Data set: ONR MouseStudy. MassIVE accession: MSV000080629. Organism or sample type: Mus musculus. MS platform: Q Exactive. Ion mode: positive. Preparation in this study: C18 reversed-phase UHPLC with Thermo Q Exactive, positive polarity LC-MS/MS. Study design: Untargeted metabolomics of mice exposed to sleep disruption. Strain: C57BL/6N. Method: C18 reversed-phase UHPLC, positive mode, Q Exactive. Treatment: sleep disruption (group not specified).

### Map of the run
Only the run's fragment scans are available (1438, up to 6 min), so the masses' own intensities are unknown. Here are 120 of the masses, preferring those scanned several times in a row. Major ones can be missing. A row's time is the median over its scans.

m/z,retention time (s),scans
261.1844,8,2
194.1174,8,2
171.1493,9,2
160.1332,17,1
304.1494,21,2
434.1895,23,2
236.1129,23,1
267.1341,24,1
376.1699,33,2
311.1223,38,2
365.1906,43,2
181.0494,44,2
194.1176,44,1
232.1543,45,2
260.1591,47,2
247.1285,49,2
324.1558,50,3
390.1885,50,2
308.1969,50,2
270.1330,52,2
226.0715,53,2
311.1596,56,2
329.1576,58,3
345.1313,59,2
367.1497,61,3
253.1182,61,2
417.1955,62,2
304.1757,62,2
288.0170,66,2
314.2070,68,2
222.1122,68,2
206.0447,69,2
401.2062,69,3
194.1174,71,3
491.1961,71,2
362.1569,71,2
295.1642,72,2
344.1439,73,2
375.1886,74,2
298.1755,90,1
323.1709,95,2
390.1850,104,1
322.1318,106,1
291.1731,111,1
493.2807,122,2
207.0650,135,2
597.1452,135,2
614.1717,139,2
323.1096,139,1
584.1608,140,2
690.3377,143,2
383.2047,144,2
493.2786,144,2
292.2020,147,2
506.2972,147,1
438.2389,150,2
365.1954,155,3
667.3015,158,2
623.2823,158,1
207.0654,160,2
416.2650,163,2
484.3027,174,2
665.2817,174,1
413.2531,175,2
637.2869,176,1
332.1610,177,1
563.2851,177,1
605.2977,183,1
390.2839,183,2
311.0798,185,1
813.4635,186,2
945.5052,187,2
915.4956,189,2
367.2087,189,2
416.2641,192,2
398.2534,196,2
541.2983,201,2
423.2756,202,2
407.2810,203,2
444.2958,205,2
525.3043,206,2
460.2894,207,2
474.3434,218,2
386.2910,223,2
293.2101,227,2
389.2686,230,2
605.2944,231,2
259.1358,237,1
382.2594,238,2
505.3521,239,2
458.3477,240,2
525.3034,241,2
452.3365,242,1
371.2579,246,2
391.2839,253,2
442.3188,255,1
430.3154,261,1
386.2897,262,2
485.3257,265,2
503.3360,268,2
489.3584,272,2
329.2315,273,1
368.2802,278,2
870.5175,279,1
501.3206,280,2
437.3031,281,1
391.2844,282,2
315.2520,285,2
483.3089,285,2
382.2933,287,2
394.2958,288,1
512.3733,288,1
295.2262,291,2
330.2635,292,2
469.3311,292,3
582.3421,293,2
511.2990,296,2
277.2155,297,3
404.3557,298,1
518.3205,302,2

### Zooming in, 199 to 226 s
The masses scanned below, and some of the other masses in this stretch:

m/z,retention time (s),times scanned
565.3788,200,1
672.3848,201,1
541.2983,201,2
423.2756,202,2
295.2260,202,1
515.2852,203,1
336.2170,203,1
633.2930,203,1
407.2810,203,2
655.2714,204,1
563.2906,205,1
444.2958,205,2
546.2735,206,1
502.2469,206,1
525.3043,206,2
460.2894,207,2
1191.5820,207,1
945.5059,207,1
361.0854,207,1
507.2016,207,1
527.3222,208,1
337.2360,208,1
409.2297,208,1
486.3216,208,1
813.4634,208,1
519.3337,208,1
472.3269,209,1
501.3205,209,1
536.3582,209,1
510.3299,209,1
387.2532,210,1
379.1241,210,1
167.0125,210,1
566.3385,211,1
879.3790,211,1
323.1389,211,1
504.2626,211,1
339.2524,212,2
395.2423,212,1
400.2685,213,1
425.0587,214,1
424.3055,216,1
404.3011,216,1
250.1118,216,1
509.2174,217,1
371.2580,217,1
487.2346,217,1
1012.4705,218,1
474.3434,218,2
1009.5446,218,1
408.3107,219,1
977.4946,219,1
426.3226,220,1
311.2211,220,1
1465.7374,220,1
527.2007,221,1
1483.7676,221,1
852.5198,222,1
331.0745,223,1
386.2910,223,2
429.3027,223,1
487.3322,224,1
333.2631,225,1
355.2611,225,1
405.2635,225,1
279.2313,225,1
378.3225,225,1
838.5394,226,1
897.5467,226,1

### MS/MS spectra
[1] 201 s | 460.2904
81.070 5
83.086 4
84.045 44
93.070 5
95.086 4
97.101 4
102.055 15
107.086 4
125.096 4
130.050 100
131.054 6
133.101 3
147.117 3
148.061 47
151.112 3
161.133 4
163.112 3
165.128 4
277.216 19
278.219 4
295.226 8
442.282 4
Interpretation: Likely formula C23H41NO8 ([M+H]+, ion C23H42NO8+). Class: Carboxylic acids and derivatives.
Peaks:
  m/z 81.070 C6H9+
  m/z 84.045 C4H6NO+
  m/z 93.070 C7H9+
  m/z 95.086 C7H11+
  m/z 97.101 C7H13+
  m/z 102.055 C4H8NO2+
  m/z 107.086 C8H11+
  m/z 130.050 C5H8NO3+
  m/z 148.061 C5H10NO4+
  m/z 161.133 C12H17+
  m/z 277.216 C18H29O2+
  m/z 295.226 C18H31O3+

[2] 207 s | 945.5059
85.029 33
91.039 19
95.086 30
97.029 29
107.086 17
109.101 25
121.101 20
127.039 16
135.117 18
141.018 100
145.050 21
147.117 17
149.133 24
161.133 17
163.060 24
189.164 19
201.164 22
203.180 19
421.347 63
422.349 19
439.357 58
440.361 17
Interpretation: Likely formula C47H76O19 ([M+H]+, ion C47H77O19+).
Candidates for C47H76O19 [M+H]+, with the chance of each:
  15% Kudzusaponin SA2, CC1(C)CC2C3=CCC4C5(C)CCC(OC6OC(C(=O)O)C(O)C(O)C6OC6OC(CO)C(O)C(O)C6O)C(C)(CO)C5CCC4(C)C3(C)CCC2(C)C(OC2OCC(O)C(O)C2O)C1O
  85% not listed
Peaks:
  m/z 85.029 C4H5O2+
  m/z 91.039 C3H7O3+
  m/z 95.086 C7H11+
  m/z 97.029 C5H5O2+
  m/z 107.086 C8H11+
  m/z 109.101 C8H13+
  m/z 127.039 C6H7O3+
  m/z 135.117 C10H15+
  m/z 141.018 C6H5O4+
  m/z 145.050 C6H9O4+
  m/z 147.117 C11H15+
  m/z 149.133 C11H17+
  m/z 161.133 C12H17+
  m/z 163.060 C6H11O5+
  m/z 189.164 C14H21+
  m/z 201.164 C15H21+
  m/z 203.180 C15H23+
  m/z 421.347 C30H45O+
  m/z 439.357 C30H47O2+

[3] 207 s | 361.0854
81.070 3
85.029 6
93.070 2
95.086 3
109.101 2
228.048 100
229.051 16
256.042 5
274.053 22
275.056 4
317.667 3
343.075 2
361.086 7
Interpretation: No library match. Candidate ion formulas, none certain: C17H17N2O5S+, score 0.61. If right, neutral C17H16N2O5S, [M+H]+. Under C17H17N2O5S+: assigned product ions: 274.053 C14H12NO3S+, 256.042 C14H10NO2S+, 228.048 C13H10NOS+, 85.029 C4H5O2+.

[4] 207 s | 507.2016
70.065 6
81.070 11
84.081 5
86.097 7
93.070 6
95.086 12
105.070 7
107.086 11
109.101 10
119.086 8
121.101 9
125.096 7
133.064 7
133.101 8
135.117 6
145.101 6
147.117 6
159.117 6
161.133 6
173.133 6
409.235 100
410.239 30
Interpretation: Likely formula C24H36O8S ([M+Na]+, ion C24H36NaO8S+). Class: Steroids and steroid derivatives. This ion alone may not settle the call.
Peaks:
  m/z 81.070 C6H9+
  m/z 93.070 C7H9+
  m/z 95.086 C7H11+
  m/z 105.070 C8H9+
  m/z 107.086 C8H11+
  m/z 109.101 C8H13+
  m/z 119.086 C9H11+
  m/z 125.096 C8H13O+
  m/z 133.064 C9H9O+
  m/z 133.101 C10H13+
  m/z 135.117 C10H15+
  m/z 145.101 C11H13+
  m/z 147.117 C11H15+
  m/z 159.117 C12H15+
  m/z 161.133 C12H17+
  m/z 173.133 C13H17+
  m/z 409.235 C24H34NaO4+ loss of H2O4S

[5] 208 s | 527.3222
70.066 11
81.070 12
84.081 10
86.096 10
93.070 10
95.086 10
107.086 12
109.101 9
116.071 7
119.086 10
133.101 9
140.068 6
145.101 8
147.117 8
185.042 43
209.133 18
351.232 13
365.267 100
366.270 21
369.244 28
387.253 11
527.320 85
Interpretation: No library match. Formula: undetermined. Low-mass fragments fit 147.117 C11H15+, 145.101 C11H13+, 133.101 C10H13+, 119.086 C9H11+, 116.071 C5H10NO2+, 109.101 C8H13+, 107.086 C8H11+, 95.086 C7H11+, 93.070 C7H9+, 86.096 C5H12N+, 84.081 C5H10N+, 81.070 C6H9+, 70.066 C4H8N+.

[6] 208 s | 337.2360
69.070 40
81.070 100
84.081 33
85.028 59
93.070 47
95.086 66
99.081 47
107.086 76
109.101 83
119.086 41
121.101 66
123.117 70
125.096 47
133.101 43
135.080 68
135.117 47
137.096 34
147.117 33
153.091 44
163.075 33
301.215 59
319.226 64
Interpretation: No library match. Formula: undetermined. Losses from the precursor: H2O to 319.226, 2 H2O to 301.215. Low-mass fragments fit 147.117 C11H15+, 135.117 C10H15+, 133.101 C10H13+, 123.117 C9H15+, 119.086 C9H11+, 109.101 C8H13+, 107.086 C8H11+, 95.086 C7H11+, 93.070 C7H9+, 85.028 C4H5O2+, 84.081 C5H10N+, 81.070 C6H9+, 69.070 C5H9+. Commonly read as 84.081 (lysine or pipecolate immonium), though other structures fit.

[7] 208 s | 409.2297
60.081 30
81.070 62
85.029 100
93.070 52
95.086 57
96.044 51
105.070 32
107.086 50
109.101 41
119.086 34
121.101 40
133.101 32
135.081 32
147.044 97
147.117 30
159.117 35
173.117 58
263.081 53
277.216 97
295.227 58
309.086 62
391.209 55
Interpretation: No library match. Formula: undetermined. Low-mass fragments fit 159.117 C12H15+, 147.117 C11H15+, 133.101 C10H13+, 119.086 C9H11+, 109.101 C8H13+, 107.086 C8H11+, 105.070 C8H9+, 95.086 C7H11+, 93.070 C7H9+, 85.029 C4H5O2+, 81.070 C6H9+, 60.081 C3H10N+. Commonly read as 85.029 (the acylcarnitine marker), though other structures fit.

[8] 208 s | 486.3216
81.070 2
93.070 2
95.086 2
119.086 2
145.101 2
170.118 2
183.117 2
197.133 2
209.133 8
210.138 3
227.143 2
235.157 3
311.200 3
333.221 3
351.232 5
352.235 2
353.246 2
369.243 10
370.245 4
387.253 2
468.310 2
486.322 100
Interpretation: Ion formula probably C29H44NO5+.
Peaks:
  m/z 81.070 C6H9+
  m/z 93.070 C7H9+
  m/z 95.086 C7H11+
  m/z 119.086 C9H11+
  m/z 145.101 C11H13+
  m/z 170.118 C9H16NO2+
  m/z 183.117 C14H15+
  m/z 197.133 C15H17+
  m/z 209.133 C16H17+
  m/z 227.143 C16H19O+
  m/z 235.157 C14H21NO2+•
  m/z 311.200 C21H27O2+
  m/z 351.232 C24H31O2+
  m/z 353.246 C24H33O2+
  m/z 369.243 C24H33O3+
  m/z 387.253 C24H35O4+ loss of C5H9NO
  m/z 468.310 C29H42NO4+ loss of H2O
  m/z 486.322 C29H44NO5+ precursor

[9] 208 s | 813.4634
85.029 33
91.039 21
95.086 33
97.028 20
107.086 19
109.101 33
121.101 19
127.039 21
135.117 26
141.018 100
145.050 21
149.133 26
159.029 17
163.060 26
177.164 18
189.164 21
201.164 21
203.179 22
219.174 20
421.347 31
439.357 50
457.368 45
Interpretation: [M+H]+ of C42H68O15; a weak lead is Kudzusaponin SA1, CC1(C)CC2C3=CCC4C5(C)CCC(OC6OC(C(=O)O)C(O)C(O)C6OC6OC(CO)C(O)C(O)C6O)C(C)(CO)C5CCC4(C)C3(C)CCC2(C)C(O)C1O or something close to it.
Candidates for C42H68O15 [M+H]+, with the chance of each:
  9% Kudzusaponin SA1, CC1(C)CC2C3=CCC4C5(C)CCC(OC6OC(C(=O)O)C(O)C(O)C6OC6OC(CO)C(O)C(O)C6O)C(C)(CO)C5CCC4(C)C3(C)CCC2(C)C(O)C1O
  5% CC1(CO)CCC2(CO)C(O)CC3(C)C(=CCC4C5(C)CCC(OC6OC(C(=O)O)C(O)C(OC7OC(CO)C(O)C(O)C7O)C6O)C(C)(C)C5CCC43C)C2C1
  86% not listed
Peaks:
  m/z 85.029 C4H5O2+
  m/z 91.039 C3H7O3+
  m/z 95.086 C7H11+
  m/z 97.028 C5H5O2+
  m/z 107.086 C8H11+
  m/z 109.101 C8H13+
  m/z 127.039 C6H7O3+
  m/z 135.117 C10H15+
  m/z 141.018 C6H5O4+
  m/z 145.050 C6H9O4+
  m/z 149.133 C11H17+
  m/z 159.029 C6H7O5+
  m/z 163.060 C6H11O5+
  m/z 177.164 C13H21+
  m/z 189.164 C14H21+
  m/z 201.164 C15H21+
  m/z 203.179 C15H23+
  m/z 219.174 C15H23O+
  m/z 421.347 C30H45O+
  m/z 439.357 C30H47O2+
  m/z 457.368 C30H49O3+

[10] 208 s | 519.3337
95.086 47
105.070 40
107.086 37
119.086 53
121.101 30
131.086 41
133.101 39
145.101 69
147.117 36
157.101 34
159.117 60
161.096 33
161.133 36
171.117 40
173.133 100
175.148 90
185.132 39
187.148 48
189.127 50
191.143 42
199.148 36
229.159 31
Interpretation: Likely formula C30H46O7 ([M+H]+, ion C30H47O7+).
Peaks:
  m/z 95.086 C7H11+
  m/z 105.070 C8H9+
  m/z 107.086 C8H11+
  m/z 119.086 C9H11+
  m/z 131.086 C10H11+
  m/z 133.101 C10H13+
  m/z 145.101 C11H13+
  m/z 147.117 C11H15+
  m/z 157.101 C12H13+
  m/z 159.117 C12H15+
  m/z 161.096 C11H13O+
  m/z 161.133 C12H17+
  m/z 171.117 C13H15+
  m/z 173.133 C13H17+
  m/z 175.148 C13H19+
  m/z 185.132 C14H17+
  m/z 187.148 C14H19+
  m/z 189.127 C13H17O+
  m/z 191.143 C13H19O+
  m/z 199.148 C15H19+
  m/z 229.159 C16H21O+

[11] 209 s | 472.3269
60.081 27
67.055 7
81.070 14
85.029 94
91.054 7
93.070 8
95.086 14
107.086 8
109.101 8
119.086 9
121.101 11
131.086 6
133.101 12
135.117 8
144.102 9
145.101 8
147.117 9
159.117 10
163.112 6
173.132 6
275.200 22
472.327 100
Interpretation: Likely formula C25H45NO7 ([M+H]+, ion C25H46NO7+). Class: Fatty Acyls.
Peaks:
  m/z 60.081 C3H10N+
  m/z 67.055 C5H7+
  m/z 81.070 C6H9+
  m/z 85.029 C4H5O2+
  m/z 91.054 C7H7+
  m/z 93.070 C7H9+
  m/z 95.086 C7H11+
  m/z 107.086 C8H11+
  m/z 109.101 C8H13+
  m/z 119.086 C9H11+
  m/z 131.086 C10H11+
  m/z 133.101 C10H13+
  m/z 135.117 C10H15+
  m/z 144.102 C7H14NO2+
  m/z 145.101 C11H13+
  m/z 147.117 C11H15+
  m/z 159.117 C12H15+
  m/z 163.112 C11H15O+
  m/z 173.132 C13H17+
  m/z 472.327 C25H46NO7+ precursor

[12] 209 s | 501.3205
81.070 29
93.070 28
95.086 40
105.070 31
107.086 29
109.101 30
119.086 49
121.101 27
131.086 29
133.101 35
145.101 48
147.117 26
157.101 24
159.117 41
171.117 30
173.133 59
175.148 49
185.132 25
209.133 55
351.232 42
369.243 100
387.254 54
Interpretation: Composition C30H45O6+; not identified further.
Peaks:
  m/z 81.070 C6H9+
  m/z 93.070 C7H9+
  m/z 95.086 C7H11+
  m/z 105.070 C8H9+
  m/z 107.086 C8H11+
  m/z 109.101 C8H13+
  m/z 119.086 C9H11+
  m/z 131.086 C10H11+
  m/z 133.101 C10H13+
  m/z 145.101 C11H13+
  m/z 147.117 C11H15+
  m/z 157.101 C12H13+
  m/z 159.117 C12H15+
  m/z 171.117 C13H15+
  m/z 173.133 C13H17+
  m/z 175.148 C13H19+
  m/z 185.132 C14H17+
  m/z 209.133 C16H17+
  m/z 351.232 C24H31O2+
  m/z 369.243 C24H33O3+
  m/z 387.254 C24H35O4+

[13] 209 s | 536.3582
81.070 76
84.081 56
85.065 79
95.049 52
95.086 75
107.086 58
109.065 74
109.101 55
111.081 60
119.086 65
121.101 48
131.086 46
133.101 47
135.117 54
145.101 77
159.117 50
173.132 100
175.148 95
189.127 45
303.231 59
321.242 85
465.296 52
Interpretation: Elutes with scan 10, and the two masses fit one molecule, C30H46O7, as [M+H]+ there and [M+NH4]+ here. So this ion is probably C30H50NO7+.
Peaks:
  m/z 81.070 C6H9+
  m/z 85.065 C5H9O+
  m/z 95.049 C6H7O+
  m/z 95.086 C7H11+
  m/z 107.086 C8H11+
  m/z 109.065 C7H9O+
  m/z 109.101 C8H13+
  m/z 111.081 C7H11O+
  m/z 119.086 C9H11+
  m/z 131.086 C10H11+
  m/z 133.101 C10H13+
  m/z 135.117 C10H15+
  m/z 145.101 C11H13+
  m/z 159.117 C12H15+
  m/z 173.132 C13H17+
  m/z 175.148 C13H19+
  m/z 189.127 C13H17O+
  m/z 303.231 C20H31O2+
  m/z 321.242 C20H33O3+

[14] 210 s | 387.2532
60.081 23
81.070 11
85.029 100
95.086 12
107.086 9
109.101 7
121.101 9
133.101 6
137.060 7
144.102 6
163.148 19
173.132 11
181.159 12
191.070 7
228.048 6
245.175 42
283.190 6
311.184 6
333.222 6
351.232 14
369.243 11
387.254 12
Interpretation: Composition C24H35O4+; not identified further. Class: Steroids and steroid derivatives.
Peaks:
  m/z 81.070 C6H9+
  m/z 85.029 C4H5O2+
  m/z 95.086 C7H11+
  m/z 107.086 C8H11+
  m/z 109.101 C8H13+
  m/z 133.101 C10H13+
  m/z 137.060 C8H9O2+
  m/z 163.148 C12H19+
  m/z 173.132 C13H17+
  m/z 181.159 C12H21O+
  m/z 191.070 C11H11O3+
  m/z 245.175 C13H25O4+
  m/z 283.190 C16H27O4+
  m/z 333.222 C24H29O+ loss of 3 H2O
  m/z 351.232 C24H31O2+ loss of 2 H2O
  m/z 369.243 C24H33O3+ loss of H2O
  m/z 387.254 C24H35O4+ precursor

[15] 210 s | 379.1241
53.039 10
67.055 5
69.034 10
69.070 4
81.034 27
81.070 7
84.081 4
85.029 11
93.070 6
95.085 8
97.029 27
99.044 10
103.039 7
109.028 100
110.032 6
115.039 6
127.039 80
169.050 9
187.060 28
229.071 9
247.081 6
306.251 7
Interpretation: Likely formula C15H22O11 ([M+H]+, ion C15H23O11+).
Peaks:
  m/z 53.039 C4H5+
  m/z 67.055 C5H7+
  m/z 69.034 C4H5O+
  m/z 69.070 C5H9+
  m/z 81.034 C5H5O+
  m/z 81.070 C6H9+
  m/z 85.029 C4H5O2+
  m/z 93.070 C7H9+
  m/z 95.085 C7H11+
  m/z 97.029 C5H5O2+
  m/z 99.044 C5H7O2+
  m/z 103.039 C4H7O3+
  m/z 109.028 C6H5O2+
  m/z 115.039 C5H7O3+
  m/z 127.039 C6H7O3+
  m/z 169.050 C8H9O4+
  m/z 187.060 C8H11O5+
  m/z 229.071 C10H13O6+
  m/z 247.081 C10H15O7+

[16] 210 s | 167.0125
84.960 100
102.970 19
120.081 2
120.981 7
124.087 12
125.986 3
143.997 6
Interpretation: Reads as calcium adduct ion (CaC5H7N2O2+).

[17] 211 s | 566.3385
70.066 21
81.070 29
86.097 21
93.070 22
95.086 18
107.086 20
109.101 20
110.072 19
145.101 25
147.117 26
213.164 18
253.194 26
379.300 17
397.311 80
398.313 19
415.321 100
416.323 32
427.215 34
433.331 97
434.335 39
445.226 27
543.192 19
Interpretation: Ion formula probably C27H52NO9S+. Class: Steroids and steroid derivatives.
Peaks:
  m/z 81.070 C6H9+
  m/z 93.070 C7H9+
  m/z 95.086 C7H11+
  m/z 107.086 C8H11+
  m/z 109.101 C8H13+
  m/z 145.101 C11H13+
  m/z 147.117 C11H15+
  m/z 213.164 C16H21+
  m/z 253.194 C19H25+
  m/z 397.311 C24H45O2S+

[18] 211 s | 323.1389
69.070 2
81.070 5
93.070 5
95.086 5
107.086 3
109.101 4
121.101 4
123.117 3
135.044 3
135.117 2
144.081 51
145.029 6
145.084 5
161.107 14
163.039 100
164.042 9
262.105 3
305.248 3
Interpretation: Likely formula C19H18N2O3 ([M+H]+, ion C19H19N2O3+). Class: Indoles and derivatives.
Candidates for C19H18N2O3 [M+H]+, with the chance of each:
  24% O=C(C=Cc1ccc(O)c(O)c1)NCCc1c[nH]c2ccccc12
  8% O=C(C=Cc1ccc(O)c(O)c1)NCCc1cc2ccccc2[nH]1
  68% not listed
Peaks:
  m/z 81.070 C6H9+
  m/z 93.070 C7H9+
  m/z 95.086 C7H11+
  m/z 144.081 C10H10N+
  m/z 145.029 C9H5O2+
  m/z 161.107 C10H13N2+
  m/z 163.039 C9H7O3+

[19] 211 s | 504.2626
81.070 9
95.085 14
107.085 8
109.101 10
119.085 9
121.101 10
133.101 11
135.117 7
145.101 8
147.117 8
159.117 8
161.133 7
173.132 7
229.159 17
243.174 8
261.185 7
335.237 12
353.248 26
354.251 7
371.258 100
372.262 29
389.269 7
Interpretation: Composition C24H42NO8S+; not identified further.

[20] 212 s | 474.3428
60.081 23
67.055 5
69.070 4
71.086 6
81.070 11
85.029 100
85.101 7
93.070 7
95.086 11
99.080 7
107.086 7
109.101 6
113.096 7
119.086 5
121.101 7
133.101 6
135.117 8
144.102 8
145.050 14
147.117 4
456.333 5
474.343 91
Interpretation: A weak lead: CAR 18:1;O3, C25H47NO7, [M+H]+.
Peaks:
  m/z 60.081 C3H10N+
  m/z 67.055 C5H7+
  m/z 69.070 C5H9+
  m/z 71.086 C5H11+
  m/z 81.070 C6H9+
  m/z 85.029 C4H5O2+
  m/z 85.101 C6H13+
  m/z 93.070 C7H9+
  m/z 95.086 C7H11+
  m/z 99.080 C6H11O+
  m/z 107.086 C8H11+
  m/z 109.101 C8H13+
  m/z 113.096 C7H13O+
  m/z 119.086 C9H11+
  m/z 133.101 C10H13+
  m/z 135.117 C10H15+
  m/z 144.102 C7H14NO2+
  m/z 145.050 C6H9O4+
  m/z 147.117 C11H15+
  m/z 456.333 C25H46NO6+ loss of H2O
  m/z 474.343 C25H48NO7+ precursor

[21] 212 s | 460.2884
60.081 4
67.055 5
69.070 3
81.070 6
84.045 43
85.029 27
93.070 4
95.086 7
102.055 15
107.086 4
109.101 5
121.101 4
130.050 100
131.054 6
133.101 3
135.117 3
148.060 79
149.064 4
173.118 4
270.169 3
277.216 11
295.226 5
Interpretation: Likely formula C23H41NO8 ([M+H]+, ion C23H42NO8+). Class: Carboxylic acids and derivatives.
Peaks:
  m/z 60.081 C3H10N+
  m/z 67.055 C5H7+
  m/z 81.070 C6H9+
  m/z 84.045 C4H6NO+
  m/z 85.029 C4H5O2+
  m/z 93.070 C7H9+
  m/z 95.086 C7H11+
  m/z 102.055 C4H8NO2+
  m/z 109.101 C8H13+
  m/z 130.050 C5H8NO3+
  m/z 148.060 C5H10NO4+
  m/z 173.118 C9H17O3+
  m/z 277.216 C18H29O2+
  m/z 295.226 C18H31O3+

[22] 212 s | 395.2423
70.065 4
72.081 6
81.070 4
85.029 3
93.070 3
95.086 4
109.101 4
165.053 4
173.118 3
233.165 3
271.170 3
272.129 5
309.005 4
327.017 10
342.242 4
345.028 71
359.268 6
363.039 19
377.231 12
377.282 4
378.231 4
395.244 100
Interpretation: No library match. Formula: undetermined. Losses from the precursor: H2O to 377.231. Low-mass fragments fit 109.101 C8H13+, 95.086 C7H11+, 81.070 C6H9+, 72.081 C4H10N+, 70.065 C4H8N+.

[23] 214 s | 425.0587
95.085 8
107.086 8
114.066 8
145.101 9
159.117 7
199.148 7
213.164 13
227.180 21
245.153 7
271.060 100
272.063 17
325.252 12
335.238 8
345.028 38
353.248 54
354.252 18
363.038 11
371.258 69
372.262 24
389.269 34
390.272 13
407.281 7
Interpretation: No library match. Formula: undetermined. Low-mass fragments fit 159.117 C12H15+, 145.101 C11H13+, 107.086 C8H11+, 95.085 C7H11+.

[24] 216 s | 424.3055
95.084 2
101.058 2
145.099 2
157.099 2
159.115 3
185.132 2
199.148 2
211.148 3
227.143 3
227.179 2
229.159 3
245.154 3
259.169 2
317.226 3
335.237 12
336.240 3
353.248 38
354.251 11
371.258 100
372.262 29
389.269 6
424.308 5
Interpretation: Likely 3-Dehydrocholic acid, CC(CCC(=O)O)C1CCC2C3C(O)CC4CC(=O)CCC4(C)C3CC(O)C12C or a close isomer (C24H38O5, [M+NH4]+). Class: Steroids and steroid derivatives.
Candidates for C24H38O5 [M+NH4]+, with the chance of each:
  39% 3-Dehydrocholic acid, CC(CCC(=O)O)C1CCC2C3C(O)CC4CC(=O)CCC4(C)C3CC(O)C12C
  61% not listed
Peaks:
  m/z 335.237 C24H31O+
  m/z 353.248 C24H33O2+
  m/z 371.258 C24H35O3+ loss of 2 H2O + NH3
  m/z 389.269 C24H37O4+ loss of H2O + NH3
  m/z 424.308 C24H42NO5+ precursor

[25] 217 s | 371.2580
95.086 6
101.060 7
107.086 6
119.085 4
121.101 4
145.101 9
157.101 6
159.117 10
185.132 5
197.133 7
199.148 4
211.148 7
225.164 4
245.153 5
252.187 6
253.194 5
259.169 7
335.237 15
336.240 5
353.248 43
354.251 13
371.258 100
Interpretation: Comes out with scan 24, and together they fit one molecule, C24H38O5, as [M+NH4]+ there and [M+H-2H2O]+ here. So this ion is probably C24H35O3+.
Peaks:
  m/z 95.086 C7H11+
  m/z 101.060 C5H9O2+
  m/z 107.086 C8H11+
  m/z 119.085 C9H11+
  m/z 145.101 C11H13+
  m/z 157.101 C12H13+
  m/z 159.117 C12H15+
  m/z 185.132 C14H17+
  m/z 197.133 C15H17+
  m/z 199.148 C15H19+
  m/z 211.148 C16H19+
  m/z 225.164 C17H21+
  m/z 245.153 C16H21O2+
  m/z 252.187 C19H24+•
  m/z 253.194 C19H25+
  m/z 259.169 C17H23O2+
  m/z 335.237 C24H31O+ loss of 2 H2O
  m/z 353.248 C24H33O2+ loss of H2O
  m/z 371.258 C24H35O3+ precursor

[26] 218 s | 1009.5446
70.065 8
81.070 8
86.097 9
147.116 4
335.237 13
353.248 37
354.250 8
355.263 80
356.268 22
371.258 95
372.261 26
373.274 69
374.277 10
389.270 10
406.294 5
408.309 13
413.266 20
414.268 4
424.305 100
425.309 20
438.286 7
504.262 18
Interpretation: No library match. Formula: undetermined. Low-mass fragments fit 86.097 C5H12N+, 81.070 C6H9+, 70.065 C4H8N+.

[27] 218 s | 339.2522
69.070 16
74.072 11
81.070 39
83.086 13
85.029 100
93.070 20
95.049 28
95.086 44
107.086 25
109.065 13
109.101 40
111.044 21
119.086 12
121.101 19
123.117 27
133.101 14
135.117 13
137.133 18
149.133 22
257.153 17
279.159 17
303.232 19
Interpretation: Likely formula C20H34O4 ([M+H]+, ion C20H35O4+).
Peaks:
  m/z 69.070 C5H9+
  m/z 81.070 C6H9+
  m/z 83.086 C6H11+
  m/z 85.029 C4H5O2+
  m/z 93.070 C7H9+
  m/z 95.049 C6H7O+
  m/z 95.086 C7H11+
  m/z 107.086 C8H11+
  m/z 109.065 C7H9O+
  m/z 109.101 C8H13+
  m/z 111.044 C6H7O2+
  m/z 119.086 C9H11+
  m/z 123.117 C9H15+
  m/z 133.101 C10H13+
  m/z 135.117 C10H15+
  m/z 137.133 C10H17+
  m/z 149.133 C11H17+
  m/z 303.232 C20H31O2+ loss of 2 H2O

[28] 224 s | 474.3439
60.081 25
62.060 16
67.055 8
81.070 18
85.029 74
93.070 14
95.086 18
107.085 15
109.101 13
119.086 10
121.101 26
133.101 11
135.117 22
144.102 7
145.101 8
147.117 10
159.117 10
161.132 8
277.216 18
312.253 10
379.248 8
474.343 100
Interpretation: A weak lead: CAR 18:1;O3, C25H47NO7, [M+H]+.
Peaks:
  m/z 60.081 C3H10N+
  m/z 62.060 C2H8NO+
  m/z 67.055 C5H7+
  m/z 81.070 C6H9+
  m/z 85.029 C4H5O2+
  m/z 93.070 C7H9+
  m/z 95.086 C7H11+
  m/z 107.085 C8H11+
  m/z 109.101 C8H13+
  m/z 119.086 C9H11+
  m/z 133.101 C10H13+
  m/z 135.117 C10H15+
  m/z 144.102 C7H14NO2+
  m/z 145.101 C11H13+
  m/z 147.117 C11H15+
  m/z 159.117 C12H15+
  m/z 161.132 C12H17+
  m/z 312.253 C18H34NO3+
  m/z 379.248 C22H35O5+
  m/z 474.343 C25H48NO7+ precursor

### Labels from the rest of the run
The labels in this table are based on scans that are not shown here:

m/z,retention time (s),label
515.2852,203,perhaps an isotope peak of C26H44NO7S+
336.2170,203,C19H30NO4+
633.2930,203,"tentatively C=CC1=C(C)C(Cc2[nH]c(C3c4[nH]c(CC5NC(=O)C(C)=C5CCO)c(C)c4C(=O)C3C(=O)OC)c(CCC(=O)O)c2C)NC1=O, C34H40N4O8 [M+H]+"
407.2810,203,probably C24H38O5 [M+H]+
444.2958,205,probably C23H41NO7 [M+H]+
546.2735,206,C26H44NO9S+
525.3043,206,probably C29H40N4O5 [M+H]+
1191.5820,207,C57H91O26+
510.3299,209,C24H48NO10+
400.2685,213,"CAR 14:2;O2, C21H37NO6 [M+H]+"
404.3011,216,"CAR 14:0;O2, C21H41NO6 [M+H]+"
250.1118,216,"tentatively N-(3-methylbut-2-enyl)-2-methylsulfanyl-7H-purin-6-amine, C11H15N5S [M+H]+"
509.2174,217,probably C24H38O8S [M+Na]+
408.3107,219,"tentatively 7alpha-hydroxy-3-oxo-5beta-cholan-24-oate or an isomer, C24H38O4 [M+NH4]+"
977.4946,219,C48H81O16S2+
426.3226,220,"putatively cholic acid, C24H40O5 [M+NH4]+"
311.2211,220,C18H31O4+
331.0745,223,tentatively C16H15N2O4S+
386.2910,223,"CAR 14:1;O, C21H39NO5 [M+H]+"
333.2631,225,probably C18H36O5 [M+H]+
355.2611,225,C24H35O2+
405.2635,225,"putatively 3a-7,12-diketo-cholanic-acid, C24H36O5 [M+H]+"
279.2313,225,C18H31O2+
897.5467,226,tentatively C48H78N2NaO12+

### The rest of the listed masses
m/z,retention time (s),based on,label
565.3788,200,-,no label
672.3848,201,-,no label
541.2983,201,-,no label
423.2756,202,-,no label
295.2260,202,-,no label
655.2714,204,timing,probably [M+Na]+ of the molecule that gives 633.2930 (C34H40N4O8)
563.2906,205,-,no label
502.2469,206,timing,probably [M+NH4]+ of the molecule that gives 507.2016 (C24H36O8S)
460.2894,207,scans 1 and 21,probably C23H41NO8 [M+H]+
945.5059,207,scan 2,probably C47H76O19 [M+H]+
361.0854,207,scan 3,no label
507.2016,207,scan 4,probably C24H36O8S [M+Na]+
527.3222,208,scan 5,no label
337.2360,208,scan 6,no label
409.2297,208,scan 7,no label
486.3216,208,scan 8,tentatively C29H44NO5+
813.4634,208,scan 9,"tentatively Kudzusaponin SA1 or an isomer, C42H68O15 [M+H]+"
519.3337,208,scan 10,probably C30H46O7 [M+H]+
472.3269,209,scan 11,probably C25H45NO7 [M+H]+
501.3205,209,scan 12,C30H45O6+
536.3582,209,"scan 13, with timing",probably [M+NH4]+ of the molecule that gives 519.3337 (C30H46O7)
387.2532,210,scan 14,C24H35O4+
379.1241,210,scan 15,probably C15H22O11 [M+H]+
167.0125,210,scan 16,probably a calcium adduct ion
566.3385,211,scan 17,tentatively C27H52NO9S+
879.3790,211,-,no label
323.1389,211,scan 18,probably C19H18N2O3 [M+H]+
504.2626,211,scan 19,probably C24H42NO8S+
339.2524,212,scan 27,probably C20H34O4 [M+H]+
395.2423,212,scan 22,no label
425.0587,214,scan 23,no label
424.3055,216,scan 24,"likely 3-Dehydrocholic acid or an isomer, C24H38O5 [M+NH4]+"
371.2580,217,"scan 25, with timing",probably [M+H-2H2O]+ of the molecule that gives 424.3055 (likely 3-Dehydrocholic acid or an isomer)
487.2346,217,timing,probably [M+H]+ of the molecule that gives 509.2174 (C24H38O8S)
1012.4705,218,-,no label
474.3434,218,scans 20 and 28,"tentatively CAR 18:1;O3, C25H47NO7 [M+H]+"
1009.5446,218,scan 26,no label
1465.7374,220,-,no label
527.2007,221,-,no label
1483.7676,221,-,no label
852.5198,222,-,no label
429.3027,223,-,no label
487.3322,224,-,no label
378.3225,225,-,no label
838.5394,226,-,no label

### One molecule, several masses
- At 203 s, 2 masses probably come from one molecule, tentatively C=CC1=C(C)C(Cc2[nH]c(C3c4[nH]c(CC5NC(=O)C(C)=C5CCO)c(C)c4C(=O)C3C(=O)OC)c(CCC(=O)O)c2C)NC1=O (C34H40N4O8): 633.2930 [M+H]+ and 655.2714 [M+Na]+.
- At 207 s, 2 masses probably come from one molecule, C24H36O8S: 507.2016 [M+Na]+ and 502.2469 [M+NH4]+.
- At 208 s, 2 masses probably come from one molecule, C30H46O7: 519.3337 [M+H]+ and 536.3582 [M+NH4]+.
- At 216 s, 2 masses probably come from one molecule, likely 3-Dehydrocholic acid or an isomer (C24H38O5): 424.3055 [M+NH4]+ and 371.2580 [M+H-2H2O]+.
- At 217 s, 2 masses probably come from one molecule, C24H38O8S: 509.2174 [M+Na]+ and 487.2346 [M+H]+.